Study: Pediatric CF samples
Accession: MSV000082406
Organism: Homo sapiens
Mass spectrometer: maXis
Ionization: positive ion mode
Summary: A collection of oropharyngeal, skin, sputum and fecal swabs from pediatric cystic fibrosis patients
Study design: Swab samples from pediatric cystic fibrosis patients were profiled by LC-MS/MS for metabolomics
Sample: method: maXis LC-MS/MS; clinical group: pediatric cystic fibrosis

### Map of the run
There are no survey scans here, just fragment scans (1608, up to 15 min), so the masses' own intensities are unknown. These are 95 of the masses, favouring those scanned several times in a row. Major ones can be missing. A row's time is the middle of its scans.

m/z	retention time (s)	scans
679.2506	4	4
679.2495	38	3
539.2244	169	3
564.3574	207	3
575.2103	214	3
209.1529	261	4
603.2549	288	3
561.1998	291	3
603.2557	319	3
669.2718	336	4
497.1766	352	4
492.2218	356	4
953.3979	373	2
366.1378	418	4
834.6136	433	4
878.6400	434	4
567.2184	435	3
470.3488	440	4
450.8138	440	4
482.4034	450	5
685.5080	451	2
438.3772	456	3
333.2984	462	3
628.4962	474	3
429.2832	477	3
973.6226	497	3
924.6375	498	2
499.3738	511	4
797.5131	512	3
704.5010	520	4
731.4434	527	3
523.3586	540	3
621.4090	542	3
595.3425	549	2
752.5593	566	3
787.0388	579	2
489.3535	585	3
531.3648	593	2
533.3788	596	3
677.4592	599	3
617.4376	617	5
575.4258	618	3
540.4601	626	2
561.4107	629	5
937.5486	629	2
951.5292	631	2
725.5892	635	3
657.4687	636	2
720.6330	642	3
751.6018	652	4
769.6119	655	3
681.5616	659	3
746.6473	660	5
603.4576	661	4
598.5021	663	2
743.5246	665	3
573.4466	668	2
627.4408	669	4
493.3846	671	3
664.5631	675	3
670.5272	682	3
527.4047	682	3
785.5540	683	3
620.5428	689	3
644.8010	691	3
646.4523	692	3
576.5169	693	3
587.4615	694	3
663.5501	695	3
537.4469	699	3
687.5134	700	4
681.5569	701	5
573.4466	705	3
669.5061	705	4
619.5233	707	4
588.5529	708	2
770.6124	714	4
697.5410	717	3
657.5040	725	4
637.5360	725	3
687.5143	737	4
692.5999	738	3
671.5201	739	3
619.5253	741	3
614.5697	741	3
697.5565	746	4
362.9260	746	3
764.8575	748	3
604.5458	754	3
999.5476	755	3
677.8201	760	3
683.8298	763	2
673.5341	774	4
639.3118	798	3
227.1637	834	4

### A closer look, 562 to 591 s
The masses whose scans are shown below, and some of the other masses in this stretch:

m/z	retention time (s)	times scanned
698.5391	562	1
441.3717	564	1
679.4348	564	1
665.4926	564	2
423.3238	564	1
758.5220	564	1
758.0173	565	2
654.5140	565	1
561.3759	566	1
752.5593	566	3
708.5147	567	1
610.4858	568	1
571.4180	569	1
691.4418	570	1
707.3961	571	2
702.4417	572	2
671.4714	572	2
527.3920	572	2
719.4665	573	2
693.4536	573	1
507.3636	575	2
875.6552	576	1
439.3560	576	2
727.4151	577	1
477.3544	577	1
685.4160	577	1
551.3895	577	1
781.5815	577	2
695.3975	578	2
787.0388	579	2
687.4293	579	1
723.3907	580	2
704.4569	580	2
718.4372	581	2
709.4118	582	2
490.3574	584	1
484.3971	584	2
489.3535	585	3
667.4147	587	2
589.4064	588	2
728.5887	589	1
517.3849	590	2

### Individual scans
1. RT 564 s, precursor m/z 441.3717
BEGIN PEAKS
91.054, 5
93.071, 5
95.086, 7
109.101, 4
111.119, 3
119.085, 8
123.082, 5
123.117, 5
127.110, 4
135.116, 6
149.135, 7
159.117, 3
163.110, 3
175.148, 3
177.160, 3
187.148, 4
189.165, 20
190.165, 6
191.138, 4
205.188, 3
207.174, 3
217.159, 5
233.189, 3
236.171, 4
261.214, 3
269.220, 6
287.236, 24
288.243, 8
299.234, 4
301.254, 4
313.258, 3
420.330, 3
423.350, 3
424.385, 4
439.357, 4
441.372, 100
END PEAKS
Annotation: The ion is C30H49O2+.

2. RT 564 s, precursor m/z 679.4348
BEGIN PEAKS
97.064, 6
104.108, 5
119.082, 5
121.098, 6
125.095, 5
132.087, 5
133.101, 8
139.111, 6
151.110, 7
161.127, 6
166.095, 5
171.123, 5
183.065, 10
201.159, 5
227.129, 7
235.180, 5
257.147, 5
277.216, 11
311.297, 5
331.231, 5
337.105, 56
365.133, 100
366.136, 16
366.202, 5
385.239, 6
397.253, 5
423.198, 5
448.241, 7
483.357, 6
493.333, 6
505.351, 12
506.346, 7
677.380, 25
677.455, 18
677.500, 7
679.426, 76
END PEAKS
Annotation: By mass alone: 171.123 C7H15N4O+, 139.111 C9H15O+, 133.101 C10H13+.

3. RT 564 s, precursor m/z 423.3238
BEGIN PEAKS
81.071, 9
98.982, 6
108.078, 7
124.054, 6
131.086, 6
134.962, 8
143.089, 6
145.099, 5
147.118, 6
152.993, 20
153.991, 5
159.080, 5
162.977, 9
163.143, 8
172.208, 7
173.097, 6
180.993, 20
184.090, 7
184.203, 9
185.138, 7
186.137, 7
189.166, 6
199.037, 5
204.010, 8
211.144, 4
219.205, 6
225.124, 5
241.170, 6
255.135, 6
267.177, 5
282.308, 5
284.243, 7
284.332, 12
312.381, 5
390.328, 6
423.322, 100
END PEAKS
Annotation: Ion formula probably C27H44NaO2+. This ion alone may not settle the call.

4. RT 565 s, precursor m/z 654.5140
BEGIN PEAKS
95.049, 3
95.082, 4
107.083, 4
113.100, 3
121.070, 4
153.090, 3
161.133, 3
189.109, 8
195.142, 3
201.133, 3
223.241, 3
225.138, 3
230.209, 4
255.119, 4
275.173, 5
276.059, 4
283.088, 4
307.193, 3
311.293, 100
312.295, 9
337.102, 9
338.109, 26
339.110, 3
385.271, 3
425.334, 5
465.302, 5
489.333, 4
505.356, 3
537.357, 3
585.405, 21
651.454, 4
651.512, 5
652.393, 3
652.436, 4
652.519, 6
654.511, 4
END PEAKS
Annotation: Ion formula probably C34H72NO10+.
Peak assignments: 654.511 C34H72NO10+ (precursor); 311.293 C20H39O2+
Ranked candidates for C34H68O10 [M+NH4]+: CCCCCCCCCCCCCCCCCC(=O)OCCOCCOCCOCCOCCOCCOCCOCCO (0.38); other (0.62)

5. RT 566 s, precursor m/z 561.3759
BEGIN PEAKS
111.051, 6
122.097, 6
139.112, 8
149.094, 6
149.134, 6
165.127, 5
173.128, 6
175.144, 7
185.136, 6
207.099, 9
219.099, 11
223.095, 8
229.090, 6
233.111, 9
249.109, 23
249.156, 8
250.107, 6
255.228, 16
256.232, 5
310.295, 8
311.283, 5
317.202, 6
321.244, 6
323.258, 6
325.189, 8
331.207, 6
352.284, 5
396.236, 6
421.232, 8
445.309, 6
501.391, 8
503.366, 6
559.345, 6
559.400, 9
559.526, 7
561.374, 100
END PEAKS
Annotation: By mass alone: 173.128 C8H17N2O2+, 165.127 C11H17O+, 139.112 C9H15O+.

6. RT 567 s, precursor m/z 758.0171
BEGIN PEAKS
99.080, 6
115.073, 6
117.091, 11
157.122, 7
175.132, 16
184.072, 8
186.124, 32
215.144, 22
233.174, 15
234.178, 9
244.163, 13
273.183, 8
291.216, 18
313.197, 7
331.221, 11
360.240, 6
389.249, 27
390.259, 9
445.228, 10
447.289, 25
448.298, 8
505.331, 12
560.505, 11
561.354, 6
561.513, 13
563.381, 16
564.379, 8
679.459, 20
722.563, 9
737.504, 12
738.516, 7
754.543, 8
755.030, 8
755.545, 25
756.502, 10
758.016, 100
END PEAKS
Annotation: By mass alone: 157.122 C9H17O2+, 99.080 C6H11O+.

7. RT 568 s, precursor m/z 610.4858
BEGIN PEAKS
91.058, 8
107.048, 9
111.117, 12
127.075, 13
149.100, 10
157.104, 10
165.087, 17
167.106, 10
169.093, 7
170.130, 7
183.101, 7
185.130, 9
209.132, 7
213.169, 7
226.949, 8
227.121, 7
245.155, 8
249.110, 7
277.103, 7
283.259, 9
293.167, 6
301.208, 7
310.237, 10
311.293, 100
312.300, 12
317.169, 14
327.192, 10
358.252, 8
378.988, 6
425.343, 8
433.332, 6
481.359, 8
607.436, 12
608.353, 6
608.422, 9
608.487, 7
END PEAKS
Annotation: Tentatively CCCCCCCCCCCCCCCCCC(=O)OCCOCCOCCOCCOCCOCCOCCO or a related isomer (C32H64O9, [M+NH4]+). Likely class: Fatty Acyls. This scan alone may not settle the call.
Peak assignments: 311.293 C20H39O2+; 310.237 C18H32NO3+; 209.132 C16H17+; 183.101 C10H15O3+; 167.106 C10H15O2+; 127.075 C7H11O2+; 111.117 C8H15+; 107.048 C7H7O+

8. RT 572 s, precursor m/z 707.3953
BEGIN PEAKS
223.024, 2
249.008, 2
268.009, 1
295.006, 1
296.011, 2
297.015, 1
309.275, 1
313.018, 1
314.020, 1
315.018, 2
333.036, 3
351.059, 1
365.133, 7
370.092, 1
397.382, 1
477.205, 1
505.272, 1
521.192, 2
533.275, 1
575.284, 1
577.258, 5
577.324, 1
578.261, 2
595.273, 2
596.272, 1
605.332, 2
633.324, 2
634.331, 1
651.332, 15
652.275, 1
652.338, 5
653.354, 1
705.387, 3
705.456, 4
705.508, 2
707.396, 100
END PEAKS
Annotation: Neutral losses: C4H8 to 651.332. Formula candidates: C36H60NaO12+, score 0.10.

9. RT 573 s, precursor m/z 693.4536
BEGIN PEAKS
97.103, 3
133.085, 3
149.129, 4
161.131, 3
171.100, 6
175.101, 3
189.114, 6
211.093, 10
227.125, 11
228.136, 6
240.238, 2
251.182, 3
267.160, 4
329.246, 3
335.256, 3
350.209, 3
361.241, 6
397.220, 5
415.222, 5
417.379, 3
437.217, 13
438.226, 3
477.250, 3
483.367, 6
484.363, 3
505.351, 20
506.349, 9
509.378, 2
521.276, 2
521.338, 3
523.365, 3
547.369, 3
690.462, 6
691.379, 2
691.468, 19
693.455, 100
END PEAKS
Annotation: The ion is C37H66NaO10+. This scan alone may not settle the call.

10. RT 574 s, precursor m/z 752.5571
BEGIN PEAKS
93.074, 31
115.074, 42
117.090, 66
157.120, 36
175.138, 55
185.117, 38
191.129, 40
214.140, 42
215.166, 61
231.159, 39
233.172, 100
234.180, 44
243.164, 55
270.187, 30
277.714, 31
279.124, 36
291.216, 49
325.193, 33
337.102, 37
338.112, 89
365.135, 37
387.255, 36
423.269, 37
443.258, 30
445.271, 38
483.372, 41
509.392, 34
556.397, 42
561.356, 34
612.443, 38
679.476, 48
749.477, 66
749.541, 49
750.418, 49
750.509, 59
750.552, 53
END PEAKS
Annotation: Ion formula probably C43H79NO7P+. This scan alone may not settle the call.

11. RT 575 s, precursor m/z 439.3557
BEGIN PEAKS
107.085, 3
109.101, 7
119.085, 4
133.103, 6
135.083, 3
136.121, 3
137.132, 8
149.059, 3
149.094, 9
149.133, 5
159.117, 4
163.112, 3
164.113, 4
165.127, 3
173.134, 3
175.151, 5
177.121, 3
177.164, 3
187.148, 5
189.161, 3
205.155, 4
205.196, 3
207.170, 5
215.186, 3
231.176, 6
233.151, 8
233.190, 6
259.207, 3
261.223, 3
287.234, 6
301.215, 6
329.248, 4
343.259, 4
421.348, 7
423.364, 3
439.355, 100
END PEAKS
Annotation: The ion is C30H47O2+.

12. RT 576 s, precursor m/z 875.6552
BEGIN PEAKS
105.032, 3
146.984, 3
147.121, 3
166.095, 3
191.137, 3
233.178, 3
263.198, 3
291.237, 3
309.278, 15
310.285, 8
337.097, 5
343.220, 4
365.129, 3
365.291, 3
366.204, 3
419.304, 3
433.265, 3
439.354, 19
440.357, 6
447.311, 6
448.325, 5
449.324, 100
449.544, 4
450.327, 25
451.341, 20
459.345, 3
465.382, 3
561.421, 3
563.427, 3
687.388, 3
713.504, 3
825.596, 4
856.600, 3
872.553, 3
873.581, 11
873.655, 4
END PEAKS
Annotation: Ion formula probably C50H92NaO10+.
Peak assignments: 451.341 C27H47O5+; 447.311 C27H43O5+; 309.278 C20H37O2+

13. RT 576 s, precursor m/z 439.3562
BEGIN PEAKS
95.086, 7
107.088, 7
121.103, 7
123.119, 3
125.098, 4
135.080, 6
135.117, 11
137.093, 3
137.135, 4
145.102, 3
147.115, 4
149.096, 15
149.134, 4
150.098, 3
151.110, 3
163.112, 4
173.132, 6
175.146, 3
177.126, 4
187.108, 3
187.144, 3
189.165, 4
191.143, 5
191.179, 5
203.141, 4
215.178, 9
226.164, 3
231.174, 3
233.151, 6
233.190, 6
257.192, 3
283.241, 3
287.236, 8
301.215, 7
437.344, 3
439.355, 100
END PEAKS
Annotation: The ion is C30H47O2+. Likely class: Prenol lipids.
Peak assignments: 439.355 C30H47O2+ (precursor); 301.215 C20H29O2+ loss of C10H18; 287.236 C20H31O+ loss of C10H16O; 283.241 C21H31+ loss of C9H16O2; 233.190 C16H25O+; 231.174 C16H23O+; 215.178 C16H23+; 191.179 C14H23+; 191.143 C13H19O+; 177.126 C12H17O+; 173.132 C13H17+; 163.112 C11H15O+; 149.096 C10H13O+; 135.117 C10H15+; 135.080 C9H11O+; 95.086 C7H11+

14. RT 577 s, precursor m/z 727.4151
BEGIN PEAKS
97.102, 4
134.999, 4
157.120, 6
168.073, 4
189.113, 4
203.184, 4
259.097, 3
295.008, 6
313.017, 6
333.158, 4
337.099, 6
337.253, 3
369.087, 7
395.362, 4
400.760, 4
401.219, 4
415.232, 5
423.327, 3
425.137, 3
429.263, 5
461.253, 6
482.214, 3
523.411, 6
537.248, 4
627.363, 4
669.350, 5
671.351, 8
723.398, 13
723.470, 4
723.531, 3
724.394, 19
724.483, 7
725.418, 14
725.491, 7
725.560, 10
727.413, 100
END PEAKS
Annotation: Neutral losses: C4H8 to 671.351. By mass alone: 97.102 C7H13+.

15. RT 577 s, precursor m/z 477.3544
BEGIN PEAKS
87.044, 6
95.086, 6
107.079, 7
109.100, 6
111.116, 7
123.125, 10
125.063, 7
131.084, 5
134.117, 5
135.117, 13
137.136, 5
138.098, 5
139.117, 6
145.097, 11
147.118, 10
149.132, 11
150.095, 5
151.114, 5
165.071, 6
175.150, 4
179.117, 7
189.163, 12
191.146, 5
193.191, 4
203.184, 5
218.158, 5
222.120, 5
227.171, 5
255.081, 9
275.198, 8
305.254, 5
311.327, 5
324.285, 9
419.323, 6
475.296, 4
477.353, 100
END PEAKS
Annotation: Ion formula probably C29H49O5+. This scan alone may not settle the call.

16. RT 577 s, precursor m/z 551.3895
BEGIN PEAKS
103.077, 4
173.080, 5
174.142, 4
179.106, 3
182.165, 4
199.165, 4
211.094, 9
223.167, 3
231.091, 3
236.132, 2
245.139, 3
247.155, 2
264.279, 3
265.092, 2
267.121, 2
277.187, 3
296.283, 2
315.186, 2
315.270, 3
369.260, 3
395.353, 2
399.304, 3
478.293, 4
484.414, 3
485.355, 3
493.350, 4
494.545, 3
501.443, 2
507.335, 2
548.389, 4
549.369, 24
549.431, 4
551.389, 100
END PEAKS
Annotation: Ion formula probably C30H56NaO7+. This ion alone may not settle the call.

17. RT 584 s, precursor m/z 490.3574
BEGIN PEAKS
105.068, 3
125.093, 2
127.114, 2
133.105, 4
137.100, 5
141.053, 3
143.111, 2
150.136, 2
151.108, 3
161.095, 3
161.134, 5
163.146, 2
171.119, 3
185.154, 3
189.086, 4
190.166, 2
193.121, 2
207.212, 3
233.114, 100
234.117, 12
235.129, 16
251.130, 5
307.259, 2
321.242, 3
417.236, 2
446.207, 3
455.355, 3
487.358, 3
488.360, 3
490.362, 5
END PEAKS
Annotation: Ion C28H50NaO5+, likely [M+Na]+ of C28H50O5; structure open. What was isolated is the M+1 isotope of that ion.

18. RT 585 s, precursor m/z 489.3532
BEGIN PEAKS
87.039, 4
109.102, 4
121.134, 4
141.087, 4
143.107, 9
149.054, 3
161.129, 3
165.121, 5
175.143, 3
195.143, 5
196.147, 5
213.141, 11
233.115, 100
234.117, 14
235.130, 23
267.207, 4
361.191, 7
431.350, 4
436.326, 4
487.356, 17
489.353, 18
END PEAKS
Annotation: Ion C28H50NaO5+, likely [M+Na]+ of C28H50O5; structure open.
Peak assignments: 489.353 C28H50NaO5+ (precursor); 235.130 C12H20NaO3+; 233.115 C12H18NaO3+; 143.107 C8H15O2+; 141.087 C6H14NaO2+

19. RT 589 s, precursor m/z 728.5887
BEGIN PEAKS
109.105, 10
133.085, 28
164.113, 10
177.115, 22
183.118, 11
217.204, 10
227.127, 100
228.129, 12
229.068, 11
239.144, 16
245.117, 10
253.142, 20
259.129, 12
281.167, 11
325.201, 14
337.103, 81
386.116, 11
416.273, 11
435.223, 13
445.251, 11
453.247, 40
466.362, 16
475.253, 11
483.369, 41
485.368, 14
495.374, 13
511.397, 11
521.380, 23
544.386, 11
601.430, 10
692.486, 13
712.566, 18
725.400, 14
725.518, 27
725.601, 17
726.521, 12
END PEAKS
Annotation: Ion formula probably C38H82NO11+. This scan alone may not settle the call.

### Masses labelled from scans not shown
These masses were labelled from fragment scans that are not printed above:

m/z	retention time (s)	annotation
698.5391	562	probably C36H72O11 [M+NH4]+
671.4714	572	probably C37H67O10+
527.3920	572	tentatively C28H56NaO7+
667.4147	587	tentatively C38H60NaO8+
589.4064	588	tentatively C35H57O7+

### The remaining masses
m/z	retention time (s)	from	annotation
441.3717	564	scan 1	probably C30H49O2+
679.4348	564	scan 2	no label
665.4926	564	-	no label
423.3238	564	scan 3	tentatively C27H44NaO2+
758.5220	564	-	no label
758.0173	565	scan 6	no label
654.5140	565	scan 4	tentatively C34H72NO10+
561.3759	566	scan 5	no label
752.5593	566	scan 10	tentatively C43H79NO7P+
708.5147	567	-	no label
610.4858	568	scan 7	tentatively CCCCCCCCCCCCCCCCCC(=O)OCCOCCOCCOCCOCCOCCOCCO or an isomer, C32H64O9 [M+NH4]+, usually a lab contaminant
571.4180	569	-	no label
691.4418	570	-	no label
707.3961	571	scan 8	no label
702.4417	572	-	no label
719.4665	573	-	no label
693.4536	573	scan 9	probably C37H66NaO10+
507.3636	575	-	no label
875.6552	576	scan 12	tentatively C50H92NaO10+
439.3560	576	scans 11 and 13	probably C30H47O2+
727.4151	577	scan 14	no label
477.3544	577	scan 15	tentatively C29H49O5+
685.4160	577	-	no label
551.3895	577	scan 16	tentatively C30H56NaO7+
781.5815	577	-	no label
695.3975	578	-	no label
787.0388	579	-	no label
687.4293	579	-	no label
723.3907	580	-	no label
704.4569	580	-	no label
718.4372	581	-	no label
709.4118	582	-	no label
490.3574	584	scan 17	perhaps an isotope peak of C28H50NaO5+
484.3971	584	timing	probably [M+NH4]+ of the molecule that gives 489.3535 (C28H50O5)
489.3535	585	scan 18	probably C28H50O5 [M+Na]+
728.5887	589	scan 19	tentatively C38H82NO11+
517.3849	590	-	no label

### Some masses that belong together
- At 585 s, 2 masses probably come from one molecule, C28H50O5: 489.3535 [M+Na]+ and 484.3971 [M+NH4]+.